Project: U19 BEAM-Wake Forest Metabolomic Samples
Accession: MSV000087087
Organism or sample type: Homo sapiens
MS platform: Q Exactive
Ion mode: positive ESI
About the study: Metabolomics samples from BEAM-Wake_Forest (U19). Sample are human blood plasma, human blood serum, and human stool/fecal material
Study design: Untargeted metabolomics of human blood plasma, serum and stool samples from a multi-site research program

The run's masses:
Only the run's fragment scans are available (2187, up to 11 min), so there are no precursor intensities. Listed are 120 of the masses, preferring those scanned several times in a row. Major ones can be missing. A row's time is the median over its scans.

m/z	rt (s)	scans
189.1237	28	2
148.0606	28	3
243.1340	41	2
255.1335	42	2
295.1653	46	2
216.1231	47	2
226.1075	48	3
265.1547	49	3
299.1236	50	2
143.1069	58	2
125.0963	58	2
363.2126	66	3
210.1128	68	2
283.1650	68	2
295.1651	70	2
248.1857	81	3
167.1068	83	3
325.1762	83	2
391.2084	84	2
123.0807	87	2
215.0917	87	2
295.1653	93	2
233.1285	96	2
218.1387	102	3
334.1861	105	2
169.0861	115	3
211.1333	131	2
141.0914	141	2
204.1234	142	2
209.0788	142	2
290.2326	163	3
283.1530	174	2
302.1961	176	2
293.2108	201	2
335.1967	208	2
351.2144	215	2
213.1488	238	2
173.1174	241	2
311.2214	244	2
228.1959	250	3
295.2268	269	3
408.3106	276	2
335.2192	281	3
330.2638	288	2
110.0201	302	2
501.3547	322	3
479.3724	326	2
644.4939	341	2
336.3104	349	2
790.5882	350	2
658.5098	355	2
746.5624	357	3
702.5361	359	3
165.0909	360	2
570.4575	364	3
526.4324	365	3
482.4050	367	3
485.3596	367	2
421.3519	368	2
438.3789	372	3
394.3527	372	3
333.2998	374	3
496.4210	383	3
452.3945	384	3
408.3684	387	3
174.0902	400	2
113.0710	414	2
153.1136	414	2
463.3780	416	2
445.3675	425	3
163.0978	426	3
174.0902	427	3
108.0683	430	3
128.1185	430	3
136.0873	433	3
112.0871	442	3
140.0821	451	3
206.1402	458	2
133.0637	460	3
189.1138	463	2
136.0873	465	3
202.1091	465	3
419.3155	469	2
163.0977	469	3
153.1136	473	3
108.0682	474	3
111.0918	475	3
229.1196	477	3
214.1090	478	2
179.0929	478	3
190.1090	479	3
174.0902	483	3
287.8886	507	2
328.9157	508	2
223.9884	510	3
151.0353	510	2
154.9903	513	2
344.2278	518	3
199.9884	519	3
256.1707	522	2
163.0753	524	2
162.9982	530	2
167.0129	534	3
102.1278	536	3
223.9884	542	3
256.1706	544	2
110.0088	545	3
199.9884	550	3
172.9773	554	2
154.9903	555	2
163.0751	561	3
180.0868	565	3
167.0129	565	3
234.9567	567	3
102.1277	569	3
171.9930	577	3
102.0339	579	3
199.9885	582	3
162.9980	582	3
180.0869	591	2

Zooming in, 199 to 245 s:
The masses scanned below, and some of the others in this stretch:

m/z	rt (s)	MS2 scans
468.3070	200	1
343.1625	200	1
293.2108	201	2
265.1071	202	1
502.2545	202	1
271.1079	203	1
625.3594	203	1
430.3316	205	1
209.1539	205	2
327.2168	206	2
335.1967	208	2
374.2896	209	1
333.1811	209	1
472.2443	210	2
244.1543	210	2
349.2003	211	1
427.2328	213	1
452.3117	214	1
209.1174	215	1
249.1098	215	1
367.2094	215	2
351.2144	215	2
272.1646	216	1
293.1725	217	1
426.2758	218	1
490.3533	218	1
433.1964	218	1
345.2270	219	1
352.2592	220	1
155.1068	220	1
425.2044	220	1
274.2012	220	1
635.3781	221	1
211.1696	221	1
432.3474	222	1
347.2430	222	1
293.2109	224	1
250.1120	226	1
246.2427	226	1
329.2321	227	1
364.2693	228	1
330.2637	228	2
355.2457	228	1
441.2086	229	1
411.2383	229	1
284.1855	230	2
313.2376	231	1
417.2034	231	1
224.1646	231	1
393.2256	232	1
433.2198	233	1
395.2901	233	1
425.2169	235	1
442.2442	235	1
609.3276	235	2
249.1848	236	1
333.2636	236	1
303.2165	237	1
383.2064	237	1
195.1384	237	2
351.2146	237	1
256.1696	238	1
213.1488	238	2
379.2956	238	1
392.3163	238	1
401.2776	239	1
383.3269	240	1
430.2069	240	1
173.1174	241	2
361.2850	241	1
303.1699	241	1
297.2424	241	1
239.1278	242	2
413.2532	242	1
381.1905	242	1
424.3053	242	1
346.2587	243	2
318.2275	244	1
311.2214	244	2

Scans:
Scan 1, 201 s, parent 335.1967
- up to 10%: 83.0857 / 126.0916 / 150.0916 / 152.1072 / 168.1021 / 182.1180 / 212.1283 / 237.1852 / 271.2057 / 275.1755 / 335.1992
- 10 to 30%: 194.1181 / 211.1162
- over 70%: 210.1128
C18H27N2O4+; most likely C18H26N2O4 as [M+H]+. No structure assigned. This scan alone may not settle the call. Confidence 0.76.
Fragment ions:
  126.0916: C7H12NO+
  150.0916: C9H12NO+ (loss of C9H15NO3)
  152.1072: C9H14NO+ (loss of C9H13NO3)
  194.1181: C11H16NO2+ (loss of C7H11NO2)
  210.1128: C11H16NO3+ (loss of C7H11NO)
  212.1283: C11H18NO3+ (loss of C7H9NO)
  275.1755: C16H23N2O2+ (loss of C2H4O2)
  335.1992: C18H27N2O4+ precursor

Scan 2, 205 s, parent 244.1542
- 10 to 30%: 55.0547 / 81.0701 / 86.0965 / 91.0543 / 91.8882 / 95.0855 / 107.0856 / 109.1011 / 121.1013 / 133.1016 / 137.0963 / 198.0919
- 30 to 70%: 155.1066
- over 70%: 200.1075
Composition C12H22NO4+; not identified further. Confidence 1.00.
Fragment ions:
  55.0547: C4H7+ (loss of C8H15NO4)
  81.0701: C6H9+ (loss of C6H13NO4)
  91.0543: C7H7+
  95.0855: C7H11+ (loss of C5H11NO4)
  107.0856: C8H11+ (loss of C4H11NO4)
  109.1011: C8H13+ (loss of C4H9NO4)
  121.1013: C9H13+ (loss of C3H9NO4)
  133.1016: C10H13+
  137.0963: C9H13O+ (loss of C3H9NO3)
  155.1066: C9H15O2+ (loss of C3H7NO2)

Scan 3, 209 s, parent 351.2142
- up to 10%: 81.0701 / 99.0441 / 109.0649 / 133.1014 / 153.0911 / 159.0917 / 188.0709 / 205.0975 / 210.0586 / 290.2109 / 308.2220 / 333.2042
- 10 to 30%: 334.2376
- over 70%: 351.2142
C18H32NaO5+; most likely C18H32O5 as [M+Na]+. No structure assigned. This scan alone may not settle the call. Confidence 0.81.
Fragment ions:
  81.0701: C6H9+
  99.0441: C5H7O2+
  109.0649: C7H9O+
  133.1014: C10H13+
  153.0911: C9H13O2+ (loss of C9H19NaO3)
  333.2042: C18H30NaO4+ (loss of H2O)
  351.2142: C18H32NaO5+ precursor

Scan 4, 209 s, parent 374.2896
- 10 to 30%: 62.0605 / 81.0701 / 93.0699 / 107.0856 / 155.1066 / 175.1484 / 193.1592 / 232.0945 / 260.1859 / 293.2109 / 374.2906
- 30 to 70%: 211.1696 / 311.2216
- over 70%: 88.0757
Ion formula probably C20H40NO5+. Confidence 0.59.
Fragment ions:
  62.0605: C2H8NO+
  81.0701: C6H9+
  88.0757: C4H10NO+
  93.0699: C7H9+
  107.0856: C8H11+
  155.1066: C9H15O2+
  175.1484: C13H19+
  193.1592: C13H21O+
  211.1696: C13H23O2+ (loss of C7H17NO3)
  260.1859: C13H26NO4+ (loss of C7H14O)
  293.2109: C18H29O3+
  311.2216: C18H31O4+
  374.2906: C20H40NO5+ precursor

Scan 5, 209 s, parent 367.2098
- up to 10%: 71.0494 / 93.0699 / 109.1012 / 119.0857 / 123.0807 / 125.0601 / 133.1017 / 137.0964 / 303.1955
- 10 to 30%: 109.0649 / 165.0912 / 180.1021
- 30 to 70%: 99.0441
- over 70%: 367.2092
By mass alone: 165.0912 C10H13O2+, 137.0964 C9H13O+, 133.1017 C10H13+, 125.0601 C7H9O2+, 123.0807 C8H11O+, 119.0857 C9H11+, 109.1012 C8H13+, 109.0649 C7H9O+, 99.0441 C5H7O2+, 93.0699 C7H9+, 71.0494 C4H7O+. No formula scored well. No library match.

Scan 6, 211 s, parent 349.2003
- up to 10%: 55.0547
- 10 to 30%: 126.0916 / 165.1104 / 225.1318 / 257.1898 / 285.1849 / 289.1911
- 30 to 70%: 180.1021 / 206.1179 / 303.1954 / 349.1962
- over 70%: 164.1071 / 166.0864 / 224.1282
Neutral losses: CH2O2 to 303.1954, CH2O2 + H2O to 285.1849. By mass alone: 164.1071 C10H14NO+, 126.0916 C7H12NO+, 55.0547 C4H7+. No formula scored well. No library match.

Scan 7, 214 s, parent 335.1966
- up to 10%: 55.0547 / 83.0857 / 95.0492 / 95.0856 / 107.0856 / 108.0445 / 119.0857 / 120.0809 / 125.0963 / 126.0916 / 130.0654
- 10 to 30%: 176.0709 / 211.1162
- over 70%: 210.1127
Ion formula probably C18H27N2O4+. Confidence 0.51.
Fragment ions:
  83.0857: C6H11+
  126.0916: C7H12NO+
  130.0654: C9H8N+
  176.0709: C10H10NO2+ (loss of C8H17NO2)
  210.1127: C11H16NO3+ (loss of C7H11NO)

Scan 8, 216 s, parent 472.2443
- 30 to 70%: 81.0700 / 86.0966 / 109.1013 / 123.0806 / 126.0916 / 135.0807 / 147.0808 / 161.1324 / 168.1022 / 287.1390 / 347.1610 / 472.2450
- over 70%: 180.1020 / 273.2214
C25H34N3O6+; most likely C25H33N3O6 as [M+H]+. No structure assigned. Confidence 0.86. Likely class: Tetrapyrroles and derivatives. This scan alone may not settle the call.
Fragment ions:
  81.0700: C6H9+
  86.0966: C5H12N+
  109.1013: C8H13+
  123.0806: C8H11O+
  126.0916: C7H12NO+
  135.0807: C9H11O+
  147.0808: C10H11O+
  161.1324: C12H17+
  168.1022: C9H14NO2+
  180.1020: C10H14NO2+
  273.2214: C19H29O+ (loss of C6H5N3O5)
  287.1390: C16H19N2O3+ (loss of C9H15NO3)
  347.1610: C18H23N2O5+ (loss of C7H11NO)
  472.2450: C25H34N3O6+ precursor

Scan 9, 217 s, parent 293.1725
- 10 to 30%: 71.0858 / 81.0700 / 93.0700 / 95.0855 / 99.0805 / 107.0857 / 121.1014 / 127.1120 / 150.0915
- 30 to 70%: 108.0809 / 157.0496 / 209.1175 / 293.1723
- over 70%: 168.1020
Ion formula probably C15H26NaO4+. This ion alone may not settle the call. Confidence 0.53.
Fragment ions:
  71.0858: C5H11+
  81.0700: C6H9+
  93.0700: C7H9+
  95.0855: C7H11+ (loss of C8H15NaO4)
  99.0805: C6H11O+ (loss of C9H15NaO3)
  107.0857: C8H11+ (loss of C7H15NaO4)
  121.1014: C9H13+ (loss of C6H13NaO4)
  127.1120: C8H15O+ (loss of C7H11NaO3)
  157.0496: C7H9O4+ (loss of C8H17Na)
  209.1175: C12H17O3+
  293.1723: C15H26NaO4+ precursor

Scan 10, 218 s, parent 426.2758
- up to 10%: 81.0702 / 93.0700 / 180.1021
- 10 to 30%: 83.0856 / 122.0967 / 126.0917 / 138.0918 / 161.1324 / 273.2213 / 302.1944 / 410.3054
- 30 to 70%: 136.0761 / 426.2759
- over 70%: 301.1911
By mass alone: 161.1324 C12H17+, 138.0918 C8H12NO+, 136.0761 C8H10NO+, 126.0917 C7H12NO+, 122.0967 C8H12N+, 93.0700 C7H9+, 83.0856 C6H11+, 81.0702 C6H9+. Often a marker: 136.0761 (tyrosine immonium); isomers are possible. Tentative formulas, best first: C25H36N3O3+, score 0.09. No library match.

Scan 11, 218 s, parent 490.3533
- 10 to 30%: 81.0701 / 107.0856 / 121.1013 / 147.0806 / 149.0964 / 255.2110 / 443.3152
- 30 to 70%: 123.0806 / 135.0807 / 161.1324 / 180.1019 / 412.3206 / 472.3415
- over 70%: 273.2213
Ion formula probably C29H48NO5+. This scan alone may not settle the call. Confidence 0.59.
Fragment ions:
  81.0701: C6H9+
  107.0856: C8H11+
  121.1013: C9H13+
  123.0806: C8H11O+
  135.0807: C9H11O+
  147.0806: C10H11O+
  149.0964: C10H13O+
  161.1324: C12H17+
  180.1019: C10H14NO2+
  255.2110: C19H27+
  273.2213: C19H29O+
  412.3206: C27H42NO2+ (loss of C2H6O3)
  443.3152: C28H43O4+ (loss of CH5NO)
  472.3415: C29H46NO4+ (loss of H2O)

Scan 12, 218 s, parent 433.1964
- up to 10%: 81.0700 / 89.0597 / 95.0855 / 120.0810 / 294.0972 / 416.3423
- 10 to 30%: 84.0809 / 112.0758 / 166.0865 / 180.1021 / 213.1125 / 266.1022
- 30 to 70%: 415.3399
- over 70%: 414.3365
Composition C22H29N2O7+; not identified further. This scan alone may not settle the call. Much of the strong signal is not assigned to this ion.

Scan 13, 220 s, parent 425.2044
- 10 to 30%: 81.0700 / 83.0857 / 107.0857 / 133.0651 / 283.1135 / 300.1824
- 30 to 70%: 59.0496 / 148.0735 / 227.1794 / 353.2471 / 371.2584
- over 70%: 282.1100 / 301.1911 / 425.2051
By mass alone: 107.0857 C8H11+, 83.0857 C6H11+, 81.0700 C6H9+, 59.0496 C3H7O+. Tentative formulas, best first: C22H30N2NaO5+, score 0.29. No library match.

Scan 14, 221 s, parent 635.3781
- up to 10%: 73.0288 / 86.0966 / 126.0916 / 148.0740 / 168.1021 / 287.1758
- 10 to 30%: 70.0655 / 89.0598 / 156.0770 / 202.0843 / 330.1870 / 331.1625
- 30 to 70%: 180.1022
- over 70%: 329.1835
By mass alone: 168.1021 C9H14NO2+, 156.0770 C6H10N3O2+, 126.0916 C7H12NO+, 89.0598 C4H9O2+, 86.0966 C5H12N+, 73.0288 C3H5O2+, 70.0655 C4H8N+. No formula scored well. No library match.

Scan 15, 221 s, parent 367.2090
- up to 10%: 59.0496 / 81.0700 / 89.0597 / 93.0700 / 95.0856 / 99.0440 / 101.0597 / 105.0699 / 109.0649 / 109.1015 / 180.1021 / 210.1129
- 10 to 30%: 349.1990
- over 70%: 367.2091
Ion formula probably C18H32NaO6+. Confidence 0.57.
Fragment ions:
  59.0496: C3H7O+
  81.0700: C6H9+
  89.0597: C4H9O2+
  93.0700: C7H9+
  95.0856: C7H11+
  99.0440: C5H7O2+
  101.0597: C5H9O2+
  105.0699: C8H9+
  109.0649: C7H9O+
  109.1015: C8H13+
  349.1990: C18H30NaO5+ (loss of H2O)
  367.2091: C18H32NaO6+ precursor

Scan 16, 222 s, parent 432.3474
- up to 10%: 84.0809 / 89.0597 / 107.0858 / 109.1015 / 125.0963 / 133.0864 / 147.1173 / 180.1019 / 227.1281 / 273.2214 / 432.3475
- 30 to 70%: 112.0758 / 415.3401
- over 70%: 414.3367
[M+H]+ of C27H45NO3; a weak lead is CC1CNC2C(C)C3C(CC4C5CCC6CC(O)CCC6(C)C5CCC43C)OC2(O)C1 or something close to it. Confidence 0.50. Likely class: Steroids and steroid derivatives.
Chance of each structure for C27H45NO3 [M+H]+:
  CC1CNC2C(C)C3C(CC4C5CCC6CC(O)CCC6(C)C5CCC43C)OC2(O)C1, p=0.35
  CC1CNC2(CC1O)OC1CC3C4CCC5CC(O)CCC5(C)C4CCC3(C)C1C2C, p=0.06
  Peimine, CC1CCC2N(C1)CC1C3CC4C(CC(O)C5CC(O)CCC54C)C3CCC1C2(C)O, p=0.03
  not listed, p=0.56
Fragment ions:
  84.0809: C5H10N+
  112.0758: C6H10NO+
  125.0963: C8H13O+
  180.1019: C10H14NO2+
  273.2214: C19H29O+ (loss of C8H17NO2)
  414.3367: C27H44NO2+ (loss of H2O)
  432.3475: C27H46NO3+ precursor

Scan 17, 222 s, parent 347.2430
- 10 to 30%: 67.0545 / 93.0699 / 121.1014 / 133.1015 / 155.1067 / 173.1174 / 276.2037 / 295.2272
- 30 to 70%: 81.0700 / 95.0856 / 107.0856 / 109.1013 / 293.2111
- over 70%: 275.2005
C18H35O6+; most likely C18H34O6 as [M+H]+. No structure assigned. Confidence 0.96. Likely class: Fatty Acyls.
Fragment ions:
  67.0545: C5H7+
  81.0700: C6H9+
  93.0699: C7H9+
  95.0856: C7H11+
  107.0856: C8H11+
  109.1013: C8H13+
  121.1014: C9H13+
  133.1015: C10H13+
  155.1067: C9H15O2+ (loss of C9H20O4)
  173.1174: C9H17O3+ (loss of C9H18O3)
  275.2005: C18H27O2+
  293.2111: C18H29O3+ (loss of 3 H2O)

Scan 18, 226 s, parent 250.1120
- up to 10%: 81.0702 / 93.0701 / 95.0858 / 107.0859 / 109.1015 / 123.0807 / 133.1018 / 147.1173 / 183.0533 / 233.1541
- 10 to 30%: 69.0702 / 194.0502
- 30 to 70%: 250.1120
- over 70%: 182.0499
[M+H]+ of C11H15N5S; best candidate, uncertain: N-(3-methylbut-2-enyl)-2-methylsulfanyl-7H-purin-6-amine, CSc1nc(NCC=C(C)C)c2[nH]cnc2n1. This scan alone may not settle the call. Confidence 0.52.
Chance of each structure for C11H15N5S [M+H]+:
  N-(3-methylbut-2-enyl)-2-methylsulfanyl-7H-purin-6-amine, CSc1nc(NCC=C(C)C)c2[nH]cnc2n1, p=0.52
  not listed, p=0.48
Fragment ions:
  69.0702: C5H9+ (loss of C6H7N5S)
  81.0702: C6H9+ (loss of C5H7N5S)
  93.0701: C7H9+ (loss of C4H7N5S)
  95.0858: C7H11+ (loss of C4H5N5S)
  107.0859: C8H11+ (loss of C3H5N5S)
  109.1015: C8H13+ (loss of C3H3N5S)
  182.0499: C6H8N5S+ (loss of C5H8)
  194.0502: C7H8N5S+ (loss of C4H8)
  250.1120: C11H16N5S+ precursor

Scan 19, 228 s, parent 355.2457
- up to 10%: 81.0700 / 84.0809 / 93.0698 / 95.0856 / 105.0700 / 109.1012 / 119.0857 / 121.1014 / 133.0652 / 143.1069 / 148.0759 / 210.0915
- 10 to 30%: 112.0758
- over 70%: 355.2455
By mass alone: 143.1069 C8H15O2+, 121.1014 C9H13+, 119.0857 C9H11+, 112.0758 C6H10NO+, 109.1012 C8H13+, 105.0700 C8H9+, 95.0856 C7H11+, 93.0698 C7H9+, 84.0809 C5H10N+, 81.0700 C6H9+. Often a marker: 84.0809 (lysine or pipecolate immonium); isomers are possible. No formula scored well. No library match.

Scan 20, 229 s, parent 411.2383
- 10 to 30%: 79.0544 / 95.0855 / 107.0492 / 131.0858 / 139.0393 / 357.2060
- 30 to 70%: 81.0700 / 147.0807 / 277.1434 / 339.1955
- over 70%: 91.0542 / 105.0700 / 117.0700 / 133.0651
C22H35O7+; most likely C22H34O7 as [M+H]+. No structure assigned. Confidence 0.82.
Fragment ions:
  79.0544: C6H7+
  81.0700: C6H9+
  91.0542: C7H7+
  95.0855: C7H11+
  105.0700: C8H9+
  107.0492: C7H7O+
  117.0700: C9H9+
  131.0858: C10H11+
  133.0651: C9H9O+
  139.0393: C7H7O3+
  147.0807: C10H11O+
  277.1434: C16H21O4+ (loss of C6H14O3)
  339.1955: C22H27O3+
  357.2060: C22H29O4+ (loss of 3 H2O)

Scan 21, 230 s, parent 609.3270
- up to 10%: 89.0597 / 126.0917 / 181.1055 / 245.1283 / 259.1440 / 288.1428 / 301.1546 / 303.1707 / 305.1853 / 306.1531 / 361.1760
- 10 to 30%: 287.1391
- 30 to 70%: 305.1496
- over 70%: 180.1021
Ion formula probably C33H45N4O7+. Confidence 0.79. Likely class: Tetrapyrroles and derivatives.
Fragment ions:
  180.1021: C10H14NO2+
  245.1283: C14H17N2O2+
  287.1391: C16H19N2O3+
  303.1707: C17H23N2O3+
  305.1496: C16H21N2O4+

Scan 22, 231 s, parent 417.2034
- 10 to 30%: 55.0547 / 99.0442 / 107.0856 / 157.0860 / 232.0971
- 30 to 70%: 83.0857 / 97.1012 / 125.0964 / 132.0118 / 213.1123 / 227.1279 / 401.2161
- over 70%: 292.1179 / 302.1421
By mass alone: 157.0860 C8H13O3+, 125.0964 C8H13O+, 107.0856 C8H11+, 99.0442 C5H7O2+, 97.1012 C7H13+, 83.0857 C6H11+, 55.0547 C4H7+. No formula scored well. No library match.

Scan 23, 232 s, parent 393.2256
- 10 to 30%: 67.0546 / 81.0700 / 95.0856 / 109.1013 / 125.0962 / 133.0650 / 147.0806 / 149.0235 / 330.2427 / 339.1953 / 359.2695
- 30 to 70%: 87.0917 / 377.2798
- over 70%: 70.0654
Neutral losses: 3 H2O to 339.1953. By mass alone: 125.0962 C8H13O+, 109.1013 C8H13+, 95.0856 C7H11+, 87.0917 C4H11N2+, 81.0700 C6H9+, 70.0654 C4H8N+, 67.0546 C5H7+. Often a marker: 70.0654 (proline immonium); isomers are possible. No formula scored well. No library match.

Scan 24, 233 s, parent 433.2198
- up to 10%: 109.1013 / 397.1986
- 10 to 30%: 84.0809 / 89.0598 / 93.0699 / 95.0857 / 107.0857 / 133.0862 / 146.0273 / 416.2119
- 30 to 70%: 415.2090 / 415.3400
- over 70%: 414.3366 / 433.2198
Comes out with scan 20, and the two masses fit one molecule, C22H34O7, as [M+H]+ there and [M+Na]+ here. Going by this scan only: Neutral losses: H2O to 415.2090. By mass alone: 133.0862 C6H13O3+, 109.1013 C8H13+, 107.0857 C8H11+, 95.0857 C7H11+, 93.0699 C7H9+, 89.0598 C4H9O2+, 84.0809 C5H10N+. Often a marker: 89.0598 (polyethylene glycol unit); isomers are possible. No formula scored well. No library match.

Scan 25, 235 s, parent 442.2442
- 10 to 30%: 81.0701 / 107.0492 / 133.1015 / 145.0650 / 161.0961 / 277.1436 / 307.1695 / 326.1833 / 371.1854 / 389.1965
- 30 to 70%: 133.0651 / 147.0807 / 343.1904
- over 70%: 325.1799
C22H36NO8+; most likely C22H32O8 as [M+NH4]+. No structure assigned. Confidence 0.97.
Fragment ions:
  81.0701: C6H9+
  107.0492: C7H7O+
  133.0651: C9H9O+
  133.1015: C10H13+
  145.0650: C10H9O+
  147.0807: C10H11O+
  161.0961: C11H13O+
  277.1436: C16H21O4+ (loss of C6H15NO4)
  307.1695: C21H23O2+
  325.1799: C21H25O3+
  343.1904: C21H27O4+
  371.1854: C22H27O5+
  389.1965: C22H29O6+ (loss of 2 H2O + NH3)

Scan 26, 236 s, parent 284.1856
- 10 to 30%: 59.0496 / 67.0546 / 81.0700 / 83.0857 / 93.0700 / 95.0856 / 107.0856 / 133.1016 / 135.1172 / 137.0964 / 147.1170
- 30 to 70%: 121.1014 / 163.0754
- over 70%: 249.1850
C15H26NO4+; most likely C15H22O4 as [M+NH4]+. No structure assigned. Confidence 0.84.
Fragment ions:
  59.0496: C3H7O+
  67.0546: C5H7+
  81.0700: C6H9+
  83.0857: C6H11+
  93.0700: C7H9+ (loss of C8H17NO4)
  95.0856: C7H11+ (loss of C8H15NO4)
  107.0856: C8H11+ (loss of C7H15NO4)
  121.1014: C9H13+ (loss of C6H13NO4)
  133.1016: C10H13+ (loss of C5H13NO4)
  135.1172: C10H15+ (loss of C5H11NO4)
  137.0964: C9H13O+ (loss of C6H13NO3)
  147.1170: C11H15+ (loss of C4H11NO4)

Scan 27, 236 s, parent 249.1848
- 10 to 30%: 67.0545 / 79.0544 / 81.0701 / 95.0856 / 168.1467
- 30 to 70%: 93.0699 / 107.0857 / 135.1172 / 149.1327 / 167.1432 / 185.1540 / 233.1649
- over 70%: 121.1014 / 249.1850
Composition C16H25O2+; not identified further. Confidence 0.99.
Fragment ions:
  67.0545: C5H7+ (loss of C11H18O2)
  79.0544: C6H7+ (loss of C10H18O2)
  81.0701: C6H9+ (loss of C10H16O2)
  93.0699: C7H9+ (loss of C9H16O2)
  95.0856: C7H11+ (loss of C9H14O2)
  107.0857: C8H11+ (loss of C8H14O2)
  121.1014: C9H13+ (loss of C7H12O2)
  135.1172: C10H15+ (loss of C6H10O2)
  149.1327: C11H17+ (loss of C5H8O2)
  167.1432: C11H19O+ (loss of C5H6O)
  185.1540: C11H21O2+ (loss of C5H4)
  249.1850: C16H25O2+ precursor

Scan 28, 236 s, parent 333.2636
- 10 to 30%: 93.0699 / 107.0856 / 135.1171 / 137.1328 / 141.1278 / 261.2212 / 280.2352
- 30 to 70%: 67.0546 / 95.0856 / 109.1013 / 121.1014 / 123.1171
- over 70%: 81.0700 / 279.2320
C18H37O5+; most likely C18H36O5 as [M+H]+. No structure assigned. Confidence 0.97. Likely class: Fatty Acyls.
Chance of each structure for C18H36O5 [M+H]+:
  CCCCCC(O)C(O)CC(O)CCCCCCCCC(=O)O (in silico), p=0.05
  9,10,13-trihydroxystearic acid, CCCCCC(O)CCC(O)C(O)CCCCCCCC(=O)O, p=0.04
  9,12,13-trihydroxyoctadecanoic acid, CCCCCC(O)C(O)CCC(O)CCCCCCCC(=O)O (in silico), p=0.03
  not listed, p=0.88
Fragment ions:
  67.0546: C5H7+
  81.0700: C6H9+
  93.0699: C7H9+
  95.0856: C7H11+
  107.0856: C8H11+
  109.1013: C8H13+
  121.1014: C9H13+
  123.1171: C9H15+
  135.1171: C10H15+
  137.1328: C10H17+
  141.1278: C9H17O+ (loss of C9H20O4)
  261.2212: C18H29O+
  279.2320: C18H31O2+ (loss of 3 H2O)

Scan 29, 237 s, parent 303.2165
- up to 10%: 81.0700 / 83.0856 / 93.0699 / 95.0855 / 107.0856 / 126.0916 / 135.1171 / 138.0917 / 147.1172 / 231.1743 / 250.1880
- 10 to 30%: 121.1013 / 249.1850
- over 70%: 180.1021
Ion formula probably C16H31O5+. This scan alone may not settle the call. Much of the strong signal is not assigned to this ion.

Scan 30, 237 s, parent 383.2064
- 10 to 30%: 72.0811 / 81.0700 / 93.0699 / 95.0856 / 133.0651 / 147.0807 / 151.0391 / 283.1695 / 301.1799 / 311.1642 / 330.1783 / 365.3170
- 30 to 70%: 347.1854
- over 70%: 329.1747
C20H31O7+; most likely C20H30O7 as [M+H]+. No structure assigned. Confidence 0.94.
Fragment ions:
  81.0700: C6H9+
  93.0699: C7H9+
  95.0856: C7H11+
  133.0651: C9H9O+
  147.0807: C10H11O+
  151.0391: C8H7O3+
  283.1695: C19H23O2+
  301.1799: C19H25O3+
  311.1642: C20H23O3+
  329.1747: C20H25O4+ (loss of 3 H2O)
  347.1854: C20H27O5+ (loss of 2 H2O)

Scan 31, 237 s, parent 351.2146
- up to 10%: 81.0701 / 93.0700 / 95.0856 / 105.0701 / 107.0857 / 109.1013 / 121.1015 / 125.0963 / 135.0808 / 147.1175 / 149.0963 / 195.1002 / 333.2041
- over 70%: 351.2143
Ion formula probably C18H32NaO5+. This ion alone may not settle the call. Confidence 0.62.
Fragment ions:
  81.0701: C6H9+
  93.0700: C7H9+
  95.0856: C7H11+
  105.0701: C8H9+
  107.0857: C8H11+
  109.1013: C8H13+
  121.1015: C9H13+
  125.0963: C8H13O+
  135.0808: C9H11O+
  147.1175: C11H15+
  149.0963: C10H13O+
  195.1002: C9H16NaO3+ (loss of C9H16O2)
  333.2041: C18H30NaO4+ (loss of H2O)
  351.2143: C18H32NaO5+ precursor

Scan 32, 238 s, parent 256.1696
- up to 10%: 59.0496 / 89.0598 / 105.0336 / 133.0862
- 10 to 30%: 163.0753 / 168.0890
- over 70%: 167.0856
Composition C17H22NO+; not identified further. Confidence 1.00. Likely class: Benzene and substituted derivatives.
Fragment ions:
  59.0496: C3H7O+ (loss of C14H15N)
  105.0336: C7H5O+ (loss of C10H17N)
  167.0856: C13H11+ (loss of C4H11NO)

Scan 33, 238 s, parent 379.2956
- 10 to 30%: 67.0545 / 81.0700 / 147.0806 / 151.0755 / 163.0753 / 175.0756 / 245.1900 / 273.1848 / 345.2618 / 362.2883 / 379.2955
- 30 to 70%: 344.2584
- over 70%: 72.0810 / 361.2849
C22H39N2O3+; most likely C22H38N2O3 as [M+H]+. No structure assigned. Confidence 0.88.
Fragment ions:
  67.0545: C5H7+
  72.0810: C4H10N+
  81.0700: C6H9+
  147.0806: C10H11O+
  151.0755: C9H11O2+
  163.0753: C10H11O2+
  175.0756: C11H11O2+
  245.1900: C17H25O+ (loss of C5H14N2O2)
  344.2584: C22H34NO2+ (loss of H2O + NH3)
  361.2849: C22H37N2O2+ (loss of H2O)
  379.2955: C22H39N2O3+ precursor

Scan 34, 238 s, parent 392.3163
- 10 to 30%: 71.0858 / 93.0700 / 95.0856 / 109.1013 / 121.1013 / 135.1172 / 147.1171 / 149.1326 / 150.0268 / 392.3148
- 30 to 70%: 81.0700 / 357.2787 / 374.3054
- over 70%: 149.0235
Composition C24H42NO3+; not identified further. Confidence 0.98. Likely class: Steroids and steroid derivatives.
Fragment ions:
  71.0858: C5H11+
  81.0700: C6H9+
  93.0700: C7H9+
  95.0856: C7H11+
  109.1013: C8H13+
  121.1013: C9H13+
  135.1172: C10H15+
  147.1171: C11H15+
  149.0235: C8H5O3+
  149.1326: C11H17+
  357.2787: C24H37O2+ (loss of H2O + NH3)
  374.3054: C24H40NO2+ (loss of H2O)
  392.3148: C24H42NO3+ precursor

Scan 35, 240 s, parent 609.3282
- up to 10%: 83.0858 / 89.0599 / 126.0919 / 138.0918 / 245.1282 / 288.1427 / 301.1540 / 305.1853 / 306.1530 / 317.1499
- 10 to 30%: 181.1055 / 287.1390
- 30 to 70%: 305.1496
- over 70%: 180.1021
Ion formula probably C33H45N4O7+. Confidence 0.79. Likely class: Tetrapyrroles and derivatives.
Fragment ions:
  180.1021: C10H14NO2+
  245.1282: C14H17N2O2+
  287.1390: C16H19N2O3+
  305.1496: C16H21N2O4+
  305.1853: C17H25N2O3+

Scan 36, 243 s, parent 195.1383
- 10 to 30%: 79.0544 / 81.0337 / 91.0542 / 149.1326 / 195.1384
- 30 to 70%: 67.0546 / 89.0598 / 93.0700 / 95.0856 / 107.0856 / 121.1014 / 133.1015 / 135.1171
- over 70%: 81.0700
Composition C12H19O2+; not identified further. Confidence 1.00.
Fragment ions:
  67.0546: C5H7+ (loss of C7H12O2)
  79.0544: C6H7+ (loss of C6H12O2)
  81.0337: C5H5O+ (loss of C7H14O)
  81.0700: C6H9+ (loss of C6H10O2)
  91.0542: C7H7+ (loss of C5H12O2)
  93.0700: C7H9+ (loss of C5H10O2)
  95.0856: C7H11+ (loss of C5H8O2)
  107.0856: C8H11+ (loss of C4H8O2)
  121.1014: C9H13+ (loss of C3H6O2)
  133.1015: C10H13+ (loss of C2H6O2)
  135.1171: C10H15+ (loss of C2H4O2)
  149.1326: C11H17+ (loss of CH2O2)
  195.1384: C12H19O2+ precursor

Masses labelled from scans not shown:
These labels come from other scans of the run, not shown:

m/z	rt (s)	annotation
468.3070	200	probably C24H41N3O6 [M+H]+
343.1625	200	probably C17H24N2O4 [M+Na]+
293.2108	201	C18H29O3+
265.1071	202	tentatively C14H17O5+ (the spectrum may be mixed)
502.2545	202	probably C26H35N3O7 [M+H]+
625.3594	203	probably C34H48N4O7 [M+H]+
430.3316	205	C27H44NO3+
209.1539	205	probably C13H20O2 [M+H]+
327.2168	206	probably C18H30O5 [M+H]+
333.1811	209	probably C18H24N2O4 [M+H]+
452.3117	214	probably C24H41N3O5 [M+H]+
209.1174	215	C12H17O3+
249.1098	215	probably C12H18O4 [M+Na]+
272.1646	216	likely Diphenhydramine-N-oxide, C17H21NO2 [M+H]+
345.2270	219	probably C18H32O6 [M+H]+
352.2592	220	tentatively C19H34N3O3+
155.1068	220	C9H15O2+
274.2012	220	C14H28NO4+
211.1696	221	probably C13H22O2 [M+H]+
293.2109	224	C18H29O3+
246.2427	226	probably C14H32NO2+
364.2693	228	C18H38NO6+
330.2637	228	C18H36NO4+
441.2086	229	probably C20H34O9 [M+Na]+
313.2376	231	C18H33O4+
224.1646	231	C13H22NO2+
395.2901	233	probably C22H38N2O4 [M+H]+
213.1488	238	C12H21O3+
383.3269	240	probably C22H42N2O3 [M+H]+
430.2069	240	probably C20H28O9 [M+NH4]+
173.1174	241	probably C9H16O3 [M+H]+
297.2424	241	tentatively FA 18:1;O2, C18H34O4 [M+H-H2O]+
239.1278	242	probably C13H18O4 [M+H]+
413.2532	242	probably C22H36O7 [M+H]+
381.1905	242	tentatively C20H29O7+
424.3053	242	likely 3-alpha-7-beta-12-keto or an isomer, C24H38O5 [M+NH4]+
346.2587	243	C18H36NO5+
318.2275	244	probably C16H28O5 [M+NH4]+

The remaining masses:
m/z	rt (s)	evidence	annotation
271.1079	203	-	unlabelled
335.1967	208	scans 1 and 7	probably C18H26N2O4 [M+H]+
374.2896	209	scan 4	tentatively C20H40NO5+
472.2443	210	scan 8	probably C25H33N3O6 [M+H]+
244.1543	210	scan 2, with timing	probably [M+NH4]+ of the molecule that gives 249.1098 (C12H18O4)
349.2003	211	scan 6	unlabelled
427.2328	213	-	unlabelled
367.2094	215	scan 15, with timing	probably [M+Na]+ of the molecule that gives 345.2270 (C18H32O6)
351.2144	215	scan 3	probably C18H32O5 [M+Na]+
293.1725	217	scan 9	tentatively C15H26NaO4+
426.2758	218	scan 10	unlabelled
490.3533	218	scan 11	tentatively C29H48NO5+
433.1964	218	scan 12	probably C22H29N2O7+ (the spectrum may be mixed)
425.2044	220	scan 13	unlabelled
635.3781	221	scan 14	unlabelled
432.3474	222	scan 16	tentatively CC1CNC2C(C)C3C(CC4C5CCC6CC(O)CCC6(C)C5CCC43C)OC2(O)C1 or an isomer, C27H45NO3 [M+H]+
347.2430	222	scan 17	probably C18H34O6 [M+H]+
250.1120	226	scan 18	tentatively N-(3-methylbut-2-enyl)-2-methylsulfanyl-7H-purin-6-amine, C11H15N5S [M+H]+
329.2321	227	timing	probably [M+H-H2O]+ of the molecule that gives 347.2430 (C18H34O6)
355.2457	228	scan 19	unlabelled
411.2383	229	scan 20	probably C22H34O7 [M+H]+
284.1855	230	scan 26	probably C15H22O4 [M+NH4]+
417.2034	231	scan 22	unlabelled
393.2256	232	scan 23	unlabelled
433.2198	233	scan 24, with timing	probably [M+Na]+ of the molecule that gives 411.2383 (C22H34O7)
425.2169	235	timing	probably [M+H]+ of the molecule that gives 442.2442 (C22H32O8)
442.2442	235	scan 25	probably C22H32O8 [M+NH4]+
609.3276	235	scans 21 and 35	tentatively C33H45N4O7+
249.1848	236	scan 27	C16H25O2+
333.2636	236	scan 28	probably C18H36O5 [M+H]+
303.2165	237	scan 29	tentatively C16H31O5+ (the spectrum may be mixed)
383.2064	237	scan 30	probably C20H30O7 [M+H]+
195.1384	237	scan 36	C12H19O2+
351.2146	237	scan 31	tentatively C18H32NaO5+
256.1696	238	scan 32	C17H22NO+
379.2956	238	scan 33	probably C22H38N2O3 [M+H]+
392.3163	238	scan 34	C24H42NO3+
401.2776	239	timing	probably [M+Na]+ of the molecule that gives 379.2956 (C22H38N2O3)
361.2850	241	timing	probably [M+H-H2O]+ of the molecule that gives 379.2956 (C22H38N2O3)
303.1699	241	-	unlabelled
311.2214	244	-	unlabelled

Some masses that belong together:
- At 215 s, 2 masses probably come from one molecule, C12H18O4: 249.1098 [M+Na]+ and 244.1543 [M+NH4]+.
- At 219 s, 2 masses probably come from one molecule, C18H32O6: 345.2270 [M+H]+ and 367.2094 [M+Na]+.
- At 222 s, 2 masses probably come from one molecule, C18H34O6: 347.2430 [M+H]+ and 329.2321 [M+H-H2O]+.
- At 229 s, 2 masses probably come from one molecule, C22H34O7: 411.2383 [M+H]+ and 433.2198 [M+Na]+.
- At 235 s, 2 masses probably come from one molecule, C22H32O8: 442.2442 [M+NH4]+ and 425.2169 [M+H]+.
- At 238 s, 3 masses probably come from one molecule, C22H38N2O3: 379.2956 [M+H]+, 401.2776 [M+Na]+ and 361.2850 [M+H-H2O]+.